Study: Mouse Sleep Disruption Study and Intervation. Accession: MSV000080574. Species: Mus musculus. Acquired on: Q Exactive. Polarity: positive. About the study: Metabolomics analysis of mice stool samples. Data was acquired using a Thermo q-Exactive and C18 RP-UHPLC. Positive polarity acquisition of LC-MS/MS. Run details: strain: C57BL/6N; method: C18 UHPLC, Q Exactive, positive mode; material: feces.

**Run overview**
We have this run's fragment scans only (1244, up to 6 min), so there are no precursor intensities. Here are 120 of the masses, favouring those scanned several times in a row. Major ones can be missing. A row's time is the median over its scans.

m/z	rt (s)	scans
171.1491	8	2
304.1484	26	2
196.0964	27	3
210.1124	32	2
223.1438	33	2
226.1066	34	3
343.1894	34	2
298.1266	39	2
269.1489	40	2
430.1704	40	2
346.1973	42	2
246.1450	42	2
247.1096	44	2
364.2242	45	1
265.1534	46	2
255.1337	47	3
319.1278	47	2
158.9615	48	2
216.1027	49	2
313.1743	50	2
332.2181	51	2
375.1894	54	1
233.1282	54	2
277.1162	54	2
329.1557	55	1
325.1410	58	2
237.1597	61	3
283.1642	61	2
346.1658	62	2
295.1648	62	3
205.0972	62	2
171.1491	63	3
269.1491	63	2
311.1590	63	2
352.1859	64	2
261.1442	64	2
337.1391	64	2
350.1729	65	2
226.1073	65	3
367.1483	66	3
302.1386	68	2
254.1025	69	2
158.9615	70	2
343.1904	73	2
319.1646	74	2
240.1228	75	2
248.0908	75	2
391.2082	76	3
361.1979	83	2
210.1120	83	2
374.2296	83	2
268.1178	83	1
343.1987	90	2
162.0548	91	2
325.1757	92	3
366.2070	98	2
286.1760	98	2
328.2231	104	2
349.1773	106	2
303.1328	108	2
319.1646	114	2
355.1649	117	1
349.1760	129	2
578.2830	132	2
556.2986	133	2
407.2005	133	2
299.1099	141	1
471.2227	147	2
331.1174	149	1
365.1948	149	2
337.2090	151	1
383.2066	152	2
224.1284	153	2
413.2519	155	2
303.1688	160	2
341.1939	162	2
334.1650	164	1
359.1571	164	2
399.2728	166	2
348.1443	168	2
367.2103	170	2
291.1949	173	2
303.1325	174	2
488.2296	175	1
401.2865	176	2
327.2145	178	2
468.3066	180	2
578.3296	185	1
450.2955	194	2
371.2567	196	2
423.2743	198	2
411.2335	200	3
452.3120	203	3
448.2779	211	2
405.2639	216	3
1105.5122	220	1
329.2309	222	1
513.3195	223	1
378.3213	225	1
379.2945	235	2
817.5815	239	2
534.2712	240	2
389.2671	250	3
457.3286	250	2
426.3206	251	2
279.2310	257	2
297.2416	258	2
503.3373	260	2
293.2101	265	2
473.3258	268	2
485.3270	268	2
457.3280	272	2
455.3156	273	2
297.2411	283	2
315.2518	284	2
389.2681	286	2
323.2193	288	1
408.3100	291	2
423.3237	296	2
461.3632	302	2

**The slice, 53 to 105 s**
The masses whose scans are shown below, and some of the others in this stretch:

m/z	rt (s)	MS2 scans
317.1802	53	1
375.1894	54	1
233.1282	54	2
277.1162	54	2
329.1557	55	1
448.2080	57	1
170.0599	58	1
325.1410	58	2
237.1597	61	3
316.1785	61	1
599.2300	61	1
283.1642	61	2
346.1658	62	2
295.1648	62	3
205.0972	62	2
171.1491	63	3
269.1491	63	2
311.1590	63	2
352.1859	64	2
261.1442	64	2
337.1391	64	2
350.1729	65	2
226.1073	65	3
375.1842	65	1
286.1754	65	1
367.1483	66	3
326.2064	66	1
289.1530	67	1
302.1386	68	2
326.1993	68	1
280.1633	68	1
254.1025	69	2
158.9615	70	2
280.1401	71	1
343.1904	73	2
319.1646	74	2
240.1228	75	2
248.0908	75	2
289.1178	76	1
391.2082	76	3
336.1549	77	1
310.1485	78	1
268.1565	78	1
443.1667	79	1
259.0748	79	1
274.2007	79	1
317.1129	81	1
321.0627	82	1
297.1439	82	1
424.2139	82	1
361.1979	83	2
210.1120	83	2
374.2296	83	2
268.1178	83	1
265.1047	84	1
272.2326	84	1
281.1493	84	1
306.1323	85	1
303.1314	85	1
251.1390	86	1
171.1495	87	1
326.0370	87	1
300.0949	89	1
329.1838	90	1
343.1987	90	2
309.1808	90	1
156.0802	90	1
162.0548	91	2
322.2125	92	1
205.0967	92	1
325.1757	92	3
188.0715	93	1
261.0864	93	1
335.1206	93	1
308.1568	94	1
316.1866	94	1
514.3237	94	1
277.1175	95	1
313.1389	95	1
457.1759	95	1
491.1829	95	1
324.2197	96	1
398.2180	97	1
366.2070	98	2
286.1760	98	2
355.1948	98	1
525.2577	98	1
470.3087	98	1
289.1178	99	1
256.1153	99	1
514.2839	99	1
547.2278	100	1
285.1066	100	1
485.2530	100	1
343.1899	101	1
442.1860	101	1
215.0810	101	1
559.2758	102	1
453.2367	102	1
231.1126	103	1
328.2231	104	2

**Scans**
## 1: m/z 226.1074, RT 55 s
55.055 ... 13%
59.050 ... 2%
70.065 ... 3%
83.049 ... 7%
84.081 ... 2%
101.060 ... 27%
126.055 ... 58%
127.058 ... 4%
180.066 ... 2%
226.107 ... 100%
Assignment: C11H16NO4+; most likely C11H15NO4 as [M+H]+. No structure assigned. (p = 0.94).
Peaks: 55.055 C4H7+ (loss of C7H9NO4) | 70.065 C4H8N+ (loss of C7H8O4) | 83.049 C5H7O+ (loss of C6H9NO3) | 84.081 C5H10N+ (loss of C6H6O4) | 101.060 C5H9O2+ (loss of C6H7NO2) | 126.055 C6H8NO2+ (loss of C5H8O2) | 226.107 precursor
Ranked candidates for C11H15NO4 [M+H]+: 17% 5-(3-hydroxy-2-methyl-4-oxo-1-pyridinyl)pentanoic acid, Cc1c(O)c(=O)ccn1CCCCC(=O)O | 6% Cc1cc(O)cc(=O)n1CCCCC(=O)O (in silico) | 77% other

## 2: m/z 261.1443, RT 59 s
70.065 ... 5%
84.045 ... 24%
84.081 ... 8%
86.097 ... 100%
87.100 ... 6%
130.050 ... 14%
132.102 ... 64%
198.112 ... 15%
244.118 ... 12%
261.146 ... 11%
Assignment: C11H20N2O5, seen as [M+H]+. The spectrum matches gamma-Glutamylleucine, OC(=O)C(N)CCC(=O)NC(CC(C)C)C(=O)O (MSI level 2). No standard was run, so an isomer is possible.
Peaks: 84.045 C4H6NO+ (loss of C7H15NO4) | 86.097 C5H12N+ (loss of C6H9NO5) | 130.050 C5H8NO3+ (loss of C6H13NO2) | 132.102 C6H14NO2+ (loss of C5H7NO3) | 198.112 C10H16NO3+ (loss of CH5NO2) | 244.118 C11H18NO5+ (loss of NH3) | 261.146 precursor

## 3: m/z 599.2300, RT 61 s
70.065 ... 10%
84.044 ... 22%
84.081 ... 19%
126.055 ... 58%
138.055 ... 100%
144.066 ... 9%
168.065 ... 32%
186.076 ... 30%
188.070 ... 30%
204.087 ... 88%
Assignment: Ion formula probably C23H39N2O16+. (p = 0.69).
Peaks: 70.065 C4H8N+ | 84.044 C4H6NO+ | 84.081 C5H10N+ | 126.055 C6H8NO2+ | 138.055 C7H8NO2+ | 144.066 C6H10NO3+ | 168.065 C8H10NO3+ | 186.076 C8H12NO4+ | 188.070 C11H10NO2+ | 204.087 C8H14NO5+

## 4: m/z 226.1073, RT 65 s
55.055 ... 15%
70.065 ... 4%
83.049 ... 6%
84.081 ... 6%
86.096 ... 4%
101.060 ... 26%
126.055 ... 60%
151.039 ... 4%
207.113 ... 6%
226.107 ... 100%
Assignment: C11H16NO4+; most likely C11H15NO4 as [M+H]+. No structure assigned. (p = 0.90).
Peaks: 55.055 C4H7+ (loss of C7H9NO4) | 70.065 C4H8N+ (loss of C7H8O4) | 83.049 C5H7O+ (loss of C6H9NO3) | 84.081 C5H10N+ (loss of C6H6O4) | 86.096 C5H12N+ (loss of C6H4O4) | 101.060 C5H9O2+ (loss of C6H7NO2) | 126.055 C6H8NO2+ (loss of C5H8O2) | 151.039 C8H7O3+ (loss of C3H9NO) | 226.107 precursor
Ranked candidates for C11H15NO4 [M+H]+: 17% 5-(3-hydroxy-2-methyl-4-oxo-1-pyridinyl)pentanoic acid, Cc1c(O)c(=O)ccn1CCCCC(=O)O | 6% Cc1cc(O)cc(=O)n1CCCCC(=O)O (in silico) | 77% other

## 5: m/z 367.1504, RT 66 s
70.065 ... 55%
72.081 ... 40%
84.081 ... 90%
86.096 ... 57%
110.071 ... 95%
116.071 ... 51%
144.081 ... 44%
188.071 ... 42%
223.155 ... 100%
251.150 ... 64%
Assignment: C17H23N2O7+; most likely C17H22N2O7 as [M+H]+. No structure assigned. (p = 0.91).
Peaks: 70.065 C4H8N+ | 72.081 C4H10N+ | 84.081 C5H10N+ | 86.096 C5H12N+ | 116.071 C5H10NO2+ | 144.081 C10H10N+ | 188.071 C11H10NO2+ (loss of C6H13NO5) | 223.155 C13H21NO2+•
Ranked candidates for C17H22N2O7 [M+H]+: 10% Tryptophan 2-C-mannoside, NC(Cc1c(C2OC(CO)C(O)C(O)C2O)[nH]c2ccccc12)C(=O)O | 90% other

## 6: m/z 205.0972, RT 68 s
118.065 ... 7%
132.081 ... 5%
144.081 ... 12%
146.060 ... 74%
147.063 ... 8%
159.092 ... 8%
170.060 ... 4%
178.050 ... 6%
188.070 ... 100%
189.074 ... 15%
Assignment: [M+H]+, C11H12N2O2, NC(Cc1c[nH]c2ccccc12)C(=O)O, Tryptophan [level 2] The isomer O=C(O)CNCc1c[nH]c2ccccc12 fits about as well.
Peaks: 118.065 C8H8N+ (loss of C3H5NO2) | 132.081 C9H10N+ (loss of C2H3NO2) | 144.081 C10H10N+ (loss of CH3NO2) | 146.060 C9H8NO+ (loss of C2H5NO) | 159.092 C10H11N2+ (loss of CH2O2) | 170.060 C11H8NO+ (loss of H2O + NH3) | 188.070 C11H10NO2+ (loss of NH3)

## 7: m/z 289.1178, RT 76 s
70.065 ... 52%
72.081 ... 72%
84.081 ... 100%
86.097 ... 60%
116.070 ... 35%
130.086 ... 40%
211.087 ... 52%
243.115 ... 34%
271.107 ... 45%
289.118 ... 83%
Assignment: The ion is C15H17N2O4+. (p = 0.99).
Peaks: 70.065 C4H8N+ | 72.081 C4H10N+ | 84.081 C5H10N+ | 86.097 C5H12N+ | 116.070 C5H10NO2+ (loss of C10H7NO2) | 211.087 C13H11N2O+ (loss of C2H6O3) | 271.107 C15H15N2O3+ (loss of H2O) | 289.118 precursor

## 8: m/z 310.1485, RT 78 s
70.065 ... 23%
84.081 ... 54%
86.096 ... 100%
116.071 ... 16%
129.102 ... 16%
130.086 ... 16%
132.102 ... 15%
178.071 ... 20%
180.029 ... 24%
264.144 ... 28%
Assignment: Ion C12H24NO8+; neutral C12H23NO8, RDBE 2; structure open.
Peaks: 70.065 C4H8N+ | 84.081 C5H10N+ | 86.096 C5H12N+ | 116.071 C5H10NO2+ (loss of C7H14O6) | 132.102 C6H14NO2+ (loss of C6H10O6) | 178.071 C6H12NO5+ (loss of C6H12O3) | 264.144 C11H22NO6+ (loss of CH2O2)

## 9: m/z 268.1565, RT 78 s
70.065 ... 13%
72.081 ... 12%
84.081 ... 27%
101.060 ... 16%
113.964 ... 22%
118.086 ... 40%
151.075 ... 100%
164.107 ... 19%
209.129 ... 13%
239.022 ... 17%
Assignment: Ion formula probably C14H22NO4+. (p = 0.72).
Peaks: 70.065 C4H8N+ (loss of C10H14O4) | 72.081 C4H10N+ (loss of C10H12O4) | 84.081 C5H10N+ (loss of C9H12O4) | 101.060 C5H9O2+ (loss of C9H13NO2) | 118.086 C5H12NO2+ (loss of C9H10O2) | 151.075 C9H11O2+ (loss of C5H11NO2) | 164.107 C10H14NO+ (loss of C4H8O3)

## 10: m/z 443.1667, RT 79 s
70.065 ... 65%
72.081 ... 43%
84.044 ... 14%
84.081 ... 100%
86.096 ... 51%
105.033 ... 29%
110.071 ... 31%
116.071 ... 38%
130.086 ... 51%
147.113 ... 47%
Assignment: By mass alone: 116.071 C5H10NO2+, 86.096 C5H12N+, 84.081 C5H10N+, 84.044 C4H6NO+, 72.081 C4H10N+, 70.065 C4H8N+. No formula scored well. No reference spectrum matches.

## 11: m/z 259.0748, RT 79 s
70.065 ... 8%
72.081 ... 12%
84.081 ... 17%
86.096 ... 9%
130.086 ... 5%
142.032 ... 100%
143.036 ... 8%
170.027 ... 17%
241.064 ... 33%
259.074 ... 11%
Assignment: C10H15N2O4S+; most likely C10H14N2O4S as [M+H]+. No structure assigned. (p = 0.92).
Peaks: 70.065 C4H8N+ (loss of C6H7NO4S) | 72.081 C4H10N+ (loss of C6H5NO4S) | 84.081 C5H10N+ (loss of C5H5NO4S) | 86.096 C5H12N+ (loss of C5H3NO4S) | 142.032 C6H8NOS+ (loss of C4H7NO3) | 170.027 C7H8NO2S+ (loss of C3H7NO2) | 241.064 C10H13N2O3S+ (loss of H2O) | 259.074 precursor

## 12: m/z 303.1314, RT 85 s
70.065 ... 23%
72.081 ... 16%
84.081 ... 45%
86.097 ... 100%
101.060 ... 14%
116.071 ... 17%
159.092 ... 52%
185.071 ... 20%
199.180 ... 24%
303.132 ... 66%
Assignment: The ion is C14H20N2NaO4+. Another ion of the same compound would help confirm this. (p = 0.91).
Peaks: 70.065 C4H8N+ | 72.081 C4H10N+ | 84.081 C5H10N+ | 86.097 C5H12N+ | 101.060 C5H9O2+ | 116.071 C5H10NO2+ (loss of C9H10NNaO2) | 159.092 C10H11N2+ (loss of C4H9NaO4) | 185.071 C11H9N2O+ | 303.132 precursor

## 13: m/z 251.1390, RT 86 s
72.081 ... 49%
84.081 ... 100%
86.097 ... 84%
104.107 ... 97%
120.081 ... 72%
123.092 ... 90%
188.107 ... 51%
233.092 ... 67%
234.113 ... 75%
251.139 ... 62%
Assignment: C13H19N2O3+; most likely C13H18N2O3 as [M+H]+. No structure assigned. (p = 0.78).
Peaks: 72.081 C4H10N+ (loss of C9H9NO3) | 84.081 C5H10N+ (loss of C8H9NO3) | 86.097 C5H12N+ (loss of C8H7NO3) | 104.107 C5H14NO+ (loss of C8H5NO2) | 120.081 C8H10N+ (loss of C5H9NO3) | 123.092 C7H11N2+ (loss of C6H8O3) | 188.107 C12H14NO+ (loss of CH5NO2) | 234.113 C13H16NO3+ (loss of NH3) | 251.139 precursor

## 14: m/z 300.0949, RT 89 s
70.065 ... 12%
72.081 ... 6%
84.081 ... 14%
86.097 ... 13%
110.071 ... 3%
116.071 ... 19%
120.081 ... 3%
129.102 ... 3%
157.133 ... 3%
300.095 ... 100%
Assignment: The ion is C13H15N3NaO4+. Another ion of the same compound would help confirm this. (p = 0.95).
Peaks: 70.065 C4H8N+ | 72.081 C4H10N+ | 84.081 C5H10N+ | 86.097 C5H12N+ | 110.071 C5H8N3+ (loss of C8H7NaO4) | 116.071 C5H10NO2+ (loss of C8H5N2NaO2) | 120.081 C8H10N+ (loss of C5H5N2NaO4) | 300.095 precursor

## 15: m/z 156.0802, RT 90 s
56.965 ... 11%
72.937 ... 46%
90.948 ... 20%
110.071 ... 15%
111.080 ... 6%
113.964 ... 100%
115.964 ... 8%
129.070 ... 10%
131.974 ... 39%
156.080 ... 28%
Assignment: Ion formula probably C11H10N+. This spectrum alone may not be enough to confirm it. Much of the strong signal is not assigned to this ion.

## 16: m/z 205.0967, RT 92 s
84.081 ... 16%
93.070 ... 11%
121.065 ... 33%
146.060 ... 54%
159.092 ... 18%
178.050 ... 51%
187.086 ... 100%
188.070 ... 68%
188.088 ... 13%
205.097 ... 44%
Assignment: The ion is C11H13N2O2+. (p = 1.00).
Peaks: 84.081 C5H10N+ (loss of C6H3NO2) | 93.070 C7H9+ (loss of C4H4N2O2) | 121.065 C8H9O+ (loss of C3H4N2O) | 146.060 C9H8NO+ (loss of C2H5NO) | 159.092 C10H11N2+ (loss of CH2O2) | 187.086 C11H11N2O+ (loss of H2O) | 188.070 C11H10NO2+ (loss of NH3) | 205.097 precursor

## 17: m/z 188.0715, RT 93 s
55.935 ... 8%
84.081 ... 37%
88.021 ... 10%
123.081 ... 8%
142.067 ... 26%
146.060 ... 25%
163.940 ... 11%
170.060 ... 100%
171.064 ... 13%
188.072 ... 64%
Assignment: Losses from the precursor: H2O to 170.060, C2H2O to 146.060, CH2O2 to 142.067. Candidate ion formulas, none certain: C11H10NO2+, score 0.76. If right, neutral C11H9NO2, [M+H]+. Assuming C11H10NO2+: peaks explained: 170.060 C11H8NO+, 146.060 C9H8NO+. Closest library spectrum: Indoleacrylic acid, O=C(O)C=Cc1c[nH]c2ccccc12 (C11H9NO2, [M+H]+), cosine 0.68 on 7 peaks; too weak to name it.

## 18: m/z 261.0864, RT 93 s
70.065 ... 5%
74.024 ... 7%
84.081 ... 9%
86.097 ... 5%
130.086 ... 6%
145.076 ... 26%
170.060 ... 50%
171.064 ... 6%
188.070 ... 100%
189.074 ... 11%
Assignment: C13H13N2O4+; most likely C13H12N2O4 as [M+H]+. No structure assigned. (p = 0.80).
Peaks: 70.065 C4H8N+ (loss of C9H5NO4) | 74.024 C2H4NO2+ (loss of C11H9NO2) | 145.076 C9H9N2+ (loss of C4H4O4) | 170.060 C11H8NO+ (loss of C2H5NO3) | 188.070 C11H10NO2+ (loss of C2H3NO2)
Ranked candidates for C13H12N2O4 [M+H]+: 20% O=C(O)C1Cc2c([nH]c3ccccc23)C(C(=O)O)N1 | 13% O=CC(=O)NC(Cc1c[nH]c2ccccc12)C(=O)O (in silico) | 67% other

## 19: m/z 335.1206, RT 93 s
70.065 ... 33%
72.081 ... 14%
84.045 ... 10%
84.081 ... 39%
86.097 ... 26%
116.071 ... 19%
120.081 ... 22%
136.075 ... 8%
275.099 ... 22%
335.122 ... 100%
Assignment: Losses from the precursor: C2H4O2 to 275.099. By mass alone: 120.081 C8H10N+, 116.071 C5H10NO2+, 86.097 C5H12N+, 84.081 C5H10N+, 84.045 C4H6NO+, 72.081 C4H10N+, 70.065 C4H8N+. No formula scored well. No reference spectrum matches.

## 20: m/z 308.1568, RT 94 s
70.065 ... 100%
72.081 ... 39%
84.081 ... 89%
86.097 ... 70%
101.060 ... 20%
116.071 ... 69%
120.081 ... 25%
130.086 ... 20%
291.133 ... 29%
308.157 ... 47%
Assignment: C13H23N3NaO4+; most likely C13H23N3O4 as [M+Na]+. No structure assigned. A better scan would help confirm this. (p = 0.76).
Peaks: 70.065 C4H8N+ | 72.081 C4H10N+ | 84.081 C5H10N+ | 86.097 C5H12N+ | 101.060 C5H9O2+ | 116.071 C5H10NO2+ (loss of C8H13N2NaO2) | 120.081 C8H10N+ (loss of C5H13N2NaO4) | 291.133 C13H20N2NaO4+ (loss of NH3) | 308.157 precursor

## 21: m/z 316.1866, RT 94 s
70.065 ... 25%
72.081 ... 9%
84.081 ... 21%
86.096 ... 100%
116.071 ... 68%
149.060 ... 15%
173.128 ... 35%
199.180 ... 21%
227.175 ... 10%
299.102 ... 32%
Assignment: C14H26N3O5+; most likely C14H25N3O5 as [M+H]+. No structure assigned. (p = 0.96).
Peaks: 70.065 C4H8N+ | 72.081 C4H10N+ | 84.081 C5H10N+ | 86.096 C5H12N+ | 116.071 C5H10NO2+ | 149.060 C9H9O2+ | 173.128 C8H17N2O2+ (loss of C6H9NO3) | 199.180 C11H23N2O+ (loss of C3H3NO4) | 227.175 C12H23N2O2+ (loss of C2H3NO3)
Ranked candidates for C14H25N3O5 [M+H]+: 17% Ser-Ile-Pro, CCC(C)C(NC(=O)C(N)CO)C(=O)N1CCCC1C(=O)O | 5% Ser-Leu-Pro, CC(C)CC(NC(=O)C(N)CO)C(=O)N1CCCC1C(=O)O | 5% Ile-Ser-Pro, CCC(C)C(N)C(=O)NC(CO)C(=O)N1CCCC1C(=O)O | 73% other

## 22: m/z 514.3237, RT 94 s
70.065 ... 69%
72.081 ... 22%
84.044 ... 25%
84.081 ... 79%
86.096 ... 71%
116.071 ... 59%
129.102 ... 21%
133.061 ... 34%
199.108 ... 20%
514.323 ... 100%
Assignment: By mass alone: 129.102 C6H13N2O+, 116.071 C5H10NO2+, 86.096 C5H12N+, 84.081 C5H10N+, 84.044 C4H6NO+, 72.081 C4H10N+, 70.065 C4H8N+. No formula scored well. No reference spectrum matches.

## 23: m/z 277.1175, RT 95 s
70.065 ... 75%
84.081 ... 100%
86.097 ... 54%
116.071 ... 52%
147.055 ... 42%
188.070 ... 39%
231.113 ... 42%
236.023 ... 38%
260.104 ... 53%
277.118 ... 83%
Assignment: C14H17N2O4+; most likely C14H16N2O4 as [M+H]+. No structure assigned. (p = 0.72).
Peaks: 70.065 C4H8N+ | 84.081 C5H10N+ (loss of C9H7NO4) | 86.097 C5H12N+ (loss of C9H5NO4) | 116.071 C5H10NO2+ (loss of C9H7NO2) | 147.055 C8H7N2O+ (loss of C6H10O3) | 188.070 C11H10NO2+ (loss of C3H7NO2) | 231.113 C13H15N2O2+ (loss of CH2O2) | 277.118 precursor

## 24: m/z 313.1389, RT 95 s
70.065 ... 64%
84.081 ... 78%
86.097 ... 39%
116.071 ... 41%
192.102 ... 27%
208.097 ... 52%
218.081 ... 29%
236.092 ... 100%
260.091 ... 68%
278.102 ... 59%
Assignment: The ion is C14H21N2O6+. (p = 0.93).
Peaks: 70.065 C4H8N+ | 84.081 C5H10N+ | 86.097 C5H12N+ | 116.071 C5H10NO2+ (loss of C9H11NO4) | 192.102 C11H14NO2+ (loss of C3H7NO4) | 208.097 C11H14NO3+ (loss of C3H7NO3) | 218.081 C12H12NO3+ | 236.092 C12H14NO4+ (loss of C2H7NO2) | 260.091 C14H14NO4+ (loss of 2 H2O + NH3) | 278.102 C14H16NO5+ (loss of H2O + NH3)

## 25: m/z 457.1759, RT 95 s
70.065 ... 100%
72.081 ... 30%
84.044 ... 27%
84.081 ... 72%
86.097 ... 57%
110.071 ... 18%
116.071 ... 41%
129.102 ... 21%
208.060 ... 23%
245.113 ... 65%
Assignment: By mass alone: 116.071 C5H10NO2+, 86.097 C5H12N+, 84.081 C5H10N+, 84.044 C4H6NO+, 72.081 C4H10N+, 70.065 C4H8N+. No formula scored well. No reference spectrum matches.

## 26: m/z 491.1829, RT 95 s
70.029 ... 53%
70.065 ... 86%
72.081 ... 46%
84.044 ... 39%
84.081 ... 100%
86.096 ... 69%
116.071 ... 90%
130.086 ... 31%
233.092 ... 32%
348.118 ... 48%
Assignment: By mass alone: 116.071 C5H10NO2+, 86.096 C5H12N+, 84.081 C5H10N+, 84.044 C4H6NO+, 72.081 C4H10N+, 70.065 C4H8N+, 70.029 C3H4NO+. No formula scored well. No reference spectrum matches.

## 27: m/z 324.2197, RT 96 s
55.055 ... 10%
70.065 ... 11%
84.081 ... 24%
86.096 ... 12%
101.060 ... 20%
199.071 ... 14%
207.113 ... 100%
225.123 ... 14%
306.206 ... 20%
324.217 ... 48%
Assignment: By mass alone: 86.096 C5H12N+, 84.081 C5H10N+, 70.065 C4H8N+, 55.055 C4H7+. No formula scored well. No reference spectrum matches.

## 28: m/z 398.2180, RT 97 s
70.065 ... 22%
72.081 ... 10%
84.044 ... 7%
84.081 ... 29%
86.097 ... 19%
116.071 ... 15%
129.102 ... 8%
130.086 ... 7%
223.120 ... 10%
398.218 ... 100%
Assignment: By mass alone: 116.071 C5H10NO2+, 86.097 C5H12N+, 84.081 C5H10N+, 84.044 C4H6NO+, 72.081 C4H10N+, 70.065 C4H8N+. No formula scored well. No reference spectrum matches.

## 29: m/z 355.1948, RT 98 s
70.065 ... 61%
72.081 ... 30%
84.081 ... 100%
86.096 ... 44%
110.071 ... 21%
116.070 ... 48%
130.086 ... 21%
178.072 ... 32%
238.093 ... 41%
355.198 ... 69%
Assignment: By mass alone: 116.070 C5H10NO2+, 86.096 C5H12N+, 84.081 C5H10N+, 72.081 C4H10N+, 70.065 C4H8N+. No formula scored well. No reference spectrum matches.

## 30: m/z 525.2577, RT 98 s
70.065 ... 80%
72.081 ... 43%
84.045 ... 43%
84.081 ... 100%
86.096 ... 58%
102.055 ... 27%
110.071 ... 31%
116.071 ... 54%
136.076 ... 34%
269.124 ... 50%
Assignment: By mass alone: 116.071 C5H10NO2+, 102.055 C4H8NO2+, 86.096 C5H12N+, 84.081 C5H10N+, 84.045 C4H6NO+, 72.081 C4H10N+, 70.065 C4H8N+. No formula scored well. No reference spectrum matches.

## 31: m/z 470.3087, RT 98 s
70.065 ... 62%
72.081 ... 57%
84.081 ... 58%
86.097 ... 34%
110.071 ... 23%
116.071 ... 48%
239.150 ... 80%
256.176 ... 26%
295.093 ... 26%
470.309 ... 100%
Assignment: C21H40N7O5+; most likely C21H39N7O5 as [M+H]+. No structure assigned. (p = 0.95). Likely class: Polypeptides.
Peaks: 70.065 C4H8N+ | 72.081 C4H10N+ | 84.081 C5H10N+ | 86.097 C5H12N+ | 110.071 C5H8N3+ | 116.071 C5H10NO2+ | 239.150 C11H19N4O2+ | 256.176 C11H22N5O2+ | 470.309 precursor
Ranked candidates for C21H39N7O5 [M+H]+: 15% CC(C)C(N)C(=O)NC(CCCNC(=N)N)C(=O)NC(C(=O)N1CCCC1C(=O)O)C(C)C (in silico) | 85% other

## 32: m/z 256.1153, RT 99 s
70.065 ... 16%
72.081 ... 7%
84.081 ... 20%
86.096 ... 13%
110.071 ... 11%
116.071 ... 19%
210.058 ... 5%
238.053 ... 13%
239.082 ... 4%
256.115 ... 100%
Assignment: Ion formula probably C10H19NNaO5+. (p = 0.76).
Peaks: 70.065 C4H8N+ (loss of C6H11NaO5) | 72.081 C4H10N+ (loss of C6H9NaO5) | 84.081 C5H10N+ (loss of C5H9NaO5) | 86.096 C5H12N+ (loss of C5H7NaO5) | 116.071 C5H10NO2+ (loss of C5H9NaO3) | 256.115 precursor
Ranked candidates for C10H19NO5 [M+Na]+: 43% Hopantenic acid, CC(C)(CO)C(O)C(=O)NCCCC(=O)O | 57% other

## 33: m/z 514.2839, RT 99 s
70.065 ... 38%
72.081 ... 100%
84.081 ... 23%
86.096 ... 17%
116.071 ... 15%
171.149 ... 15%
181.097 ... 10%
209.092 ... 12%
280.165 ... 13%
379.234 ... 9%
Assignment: C23H40N5O8+; most likely C23H39N5O8 as [M+H]+. No structure assigned. A better scan would help confirm this. (p = 0.84).
Peaks: 70.065 C4H8N+ | 72.081 C4H10N+ | 84.081 C5H10N+ | 86.096 C5H12N+ | 116.071 C5H10NO2+ | 171.149 C9H19N2O+ | 181.097 C9H13N2O2+ | 209.092 C10H13N2O3+ | 280.165 C14H22N3O3+
Ranked candidates for C23H39N5O8 [M+H]+: 15% CC(C)C(N)C(=O)N1CCCC1C(=O)NC(C(=O)N1CCCC1C(=O)NC(C(=O)O)C(C)O)C(C)O (in silico) | 85% other

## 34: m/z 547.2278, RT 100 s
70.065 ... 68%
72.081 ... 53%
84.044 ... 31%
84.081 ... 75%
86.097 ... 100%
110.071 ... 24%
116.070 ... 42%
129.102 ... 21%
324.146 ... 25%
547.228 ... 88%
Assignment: By mass alone: 116.070 C5H10NO2+, 86.097 C5H12N+, 84.081 C5H10N+, 84.044 C4H6NO+, 72.081 C4H10N+, 70.065 C4H8N+. Candidate ion formulas, none certain: C27H35N2O10+, score 0.08. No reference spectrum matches.

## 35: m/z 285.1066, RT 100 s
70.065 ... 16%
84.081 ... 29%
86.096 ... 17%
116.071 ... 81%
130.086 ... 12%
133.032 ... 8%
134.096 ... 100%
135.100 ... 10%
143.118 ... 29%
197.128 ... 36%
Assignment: Candidate ion formulas, none certain: C12H17N2O6+, score 0.73. If right, neutral C12H16N2O6, [M+H]+. Assuming C12H17N2O6+: fragments: 197.128 C10H17N2O2+, 134.096 C9H12N+, 116.071 C5H10NO2+, 86.096 C5H12N+, 84.081 C5H10N+, 70.065 C4H8N+. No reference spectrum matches.

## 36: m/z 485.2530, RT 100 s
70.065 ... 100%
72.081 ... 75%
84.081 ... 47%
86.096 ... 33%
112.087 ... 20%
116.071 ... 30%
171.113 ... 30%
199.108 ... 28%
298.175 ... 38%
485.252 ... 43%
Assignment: Tentatively Arg-Phe-Tyr, NC(N)=NCCCC(N)C(=O)NC(Cc1ccccc1)C(=O)NC(Cc1ccc(O)cc1)C(=O)O or a related isomer (C24H32N6O5, [M+H]+). (p = 0.53).
Peaks: 70.065 C4H8N+ | 72.081 C4H10N+ | 84.081 C5H10N+ | 86.096 C5H12N+ | 112.087 C5H10N3+ | 116.071 C5H10NO2+ | 171.113 C8H15N2O2+ | 199.108 C9H15N2O3+ | 298.175 C14H24N3O4+ (loss of C10H9N3O) | 485.252 precursor

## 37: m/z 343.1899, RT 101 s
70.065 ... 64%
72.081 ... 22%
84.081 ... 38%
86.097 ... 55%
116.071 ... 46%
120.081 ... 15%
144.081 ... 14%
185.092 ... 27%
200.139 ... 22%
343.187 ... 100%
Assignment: By mass alone: 144.081 C10H10N+, 120.081 C8H10N+, 116.071 C5H10NO2+, 86.097 C5H12N+, 84.081 C5H10N+, 72.081 C4H10N+, 70.065 C4H8N+. No formula scored well. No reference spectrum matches.

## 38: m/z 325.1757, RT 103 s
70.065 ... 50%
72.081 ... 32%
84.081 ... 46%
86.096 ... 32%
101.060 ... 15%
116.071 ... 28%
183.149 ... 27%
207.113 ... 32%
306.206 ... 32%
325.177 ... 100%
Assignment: Ion formula probably C16H25N2O5+. A better scan would help confirm this. (p = 0.78).
Peaks: 70.065 C4H8N+ | 72.081 C4H10N+ | 84.081 C5H10N+ | 86.096 C5H12N+ | 101.060 C5H9O2+ | 116.071 C5H10NO2+ | 183.149 C10H19N2O+ (loss of C6H6O4) | 207.113 C11H15N2O2+ (loss of C5H10O3) | 325.177 precursor

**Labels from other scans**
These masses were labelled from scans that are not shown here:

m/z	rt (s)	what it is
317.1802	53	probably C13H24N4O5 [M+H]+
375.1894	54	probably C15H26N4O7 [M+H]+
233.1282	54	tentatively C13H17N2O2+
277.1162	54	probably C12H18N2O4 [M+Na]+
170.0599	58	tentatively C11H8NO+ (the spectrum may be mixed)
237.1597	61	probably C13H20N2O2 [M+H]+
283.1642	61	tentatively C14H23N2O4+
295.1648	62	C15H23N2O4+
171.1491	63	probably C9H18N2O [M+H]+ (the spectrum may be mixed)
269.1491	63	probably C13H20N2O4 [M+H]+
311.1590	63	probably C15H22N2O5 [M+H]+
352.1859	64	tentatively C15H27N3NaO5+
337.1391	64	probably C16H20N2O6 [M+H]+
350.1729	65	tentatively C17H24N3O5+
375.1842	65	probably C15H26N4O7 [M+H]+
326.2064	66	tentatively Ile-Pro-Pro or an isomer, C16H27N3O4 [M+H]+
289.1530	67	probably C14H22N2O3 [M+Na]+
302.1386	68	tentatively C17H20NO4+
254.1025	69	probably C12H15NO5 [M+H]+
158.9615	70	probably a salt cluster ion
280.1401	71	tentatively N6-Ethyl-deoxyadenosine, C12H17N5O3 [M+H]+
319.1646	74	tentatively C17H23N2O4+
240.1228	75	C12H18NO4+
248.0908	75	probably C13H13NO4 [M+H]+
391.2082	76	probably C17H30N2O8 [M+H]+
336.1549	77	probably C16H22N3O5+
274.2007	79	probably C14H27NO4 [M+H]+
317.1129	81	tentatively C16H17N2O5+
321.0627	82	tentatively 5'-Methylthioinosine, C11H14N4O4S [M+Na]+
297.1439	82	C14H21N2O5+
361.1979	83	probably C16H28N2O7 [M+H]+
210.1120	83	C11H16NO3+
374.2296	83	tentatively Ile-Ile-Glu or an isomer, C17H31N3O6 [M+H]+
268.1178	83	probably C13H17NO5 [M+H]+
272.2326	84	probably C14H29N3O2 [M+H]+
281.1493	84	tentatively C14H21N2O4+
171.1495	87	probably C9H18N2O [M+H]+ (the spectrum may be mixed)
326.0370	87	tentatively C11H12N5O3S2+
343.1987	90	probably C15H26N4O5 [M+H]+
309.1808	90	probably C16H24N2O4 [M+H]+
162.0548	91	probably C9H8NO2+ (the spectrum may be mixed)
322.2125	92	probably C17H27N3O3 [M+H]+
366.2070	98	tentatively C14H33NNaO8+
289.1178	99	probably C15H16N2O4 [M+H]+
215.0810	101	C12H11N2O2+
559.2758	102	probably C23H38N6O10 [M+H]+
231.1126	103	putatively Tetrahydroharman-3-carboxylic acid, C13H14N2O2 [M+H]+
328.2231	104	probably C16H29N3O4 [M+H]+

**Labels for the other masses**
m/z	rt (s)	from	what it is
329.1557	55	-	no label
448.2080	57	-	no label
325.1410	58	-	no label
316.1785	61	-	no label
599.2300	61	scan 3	tentatively C23H39N2O16+
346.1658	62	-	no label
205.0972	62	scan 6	putatively Tryptophan or an isomer, C11H12N2O2 [M+H]+
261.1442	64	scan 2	putatively gamma-Glutamylleucine or an isomer, C11H20N2O5 [M+H]+
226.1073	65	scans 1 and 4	probably C11H15NO4 [M+H]+
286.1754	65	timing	probably [M+NH4]+ of the molecule that gives 269.1491 (C13H20N2O4)
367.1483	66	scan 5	probably C17H22N2O7 [M+H]+
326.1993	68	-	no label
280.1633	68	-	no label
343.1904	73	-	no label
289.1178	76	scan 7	C15H17N2O4+
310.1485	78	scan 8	C12H24NO8+
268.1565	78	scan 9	tentatively C14H22NO4+
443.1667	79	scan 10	no label
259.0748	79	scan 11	probably C10H14N2O4S [M+H]+
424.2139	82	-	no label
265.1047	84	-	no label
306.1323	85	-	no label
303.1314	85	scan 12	probably C14H20N2NaO4+
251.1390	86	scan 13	probably C13H18N2O3 [M+H]+
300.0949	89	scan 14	probably C13H15N3NaO4+
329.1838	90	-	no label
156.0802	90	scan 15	tentatively C11H10N+ (the spectrum may be mixed)
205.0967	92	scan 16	C11H13N2O2+
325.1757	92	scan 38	tentatively C16H25N2O5+
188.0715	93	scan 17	no label
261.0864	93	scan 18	probably C13H12N2O4 [M+H]+
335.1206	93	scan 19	no label
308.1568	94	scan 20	probably C13H23N3O4 [M+Na]+
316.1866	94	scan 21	probably C14H25N3O5 [M+H]+
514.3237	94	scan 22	no label
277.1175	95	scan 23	probably C14H16N2O4 [M+H]+
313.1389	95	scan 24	C14H21N2O6+
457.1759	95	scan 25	no label
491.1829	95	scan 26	no label
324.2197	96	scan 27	no label
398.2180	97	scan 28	no label
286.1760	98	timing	probably [M+H]+ of the molecule that gives 308.1568 (C13H23N3O4)
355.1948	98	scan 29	no label
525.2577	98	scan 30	no label
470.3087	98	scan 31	probably C21H39N7O5 [M+H]+
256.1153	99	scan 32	tentatively C10H19NNaO5+
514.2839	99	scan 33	probably C23H39N5O8 [M+H]+
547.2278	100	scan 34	no label
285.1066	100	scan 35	no label
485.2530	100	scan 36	tentatively Arg-Phe-Tyr or an isomer, C24H32N6O5 [M+H]+
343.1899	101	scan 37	no label
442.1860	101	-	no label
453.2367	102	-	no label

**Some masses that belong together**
- At 63 s, 2 masses probably come from one molecule, C13H20N2O4: 269.1491 [M+H]+ and 286.1754 [M+NH4]+.
- At 94 s, 2 masses probably come from one molecule, C13H23N3O4: 308.1568 [M+Na]+ and 286.1760 [M+H]+.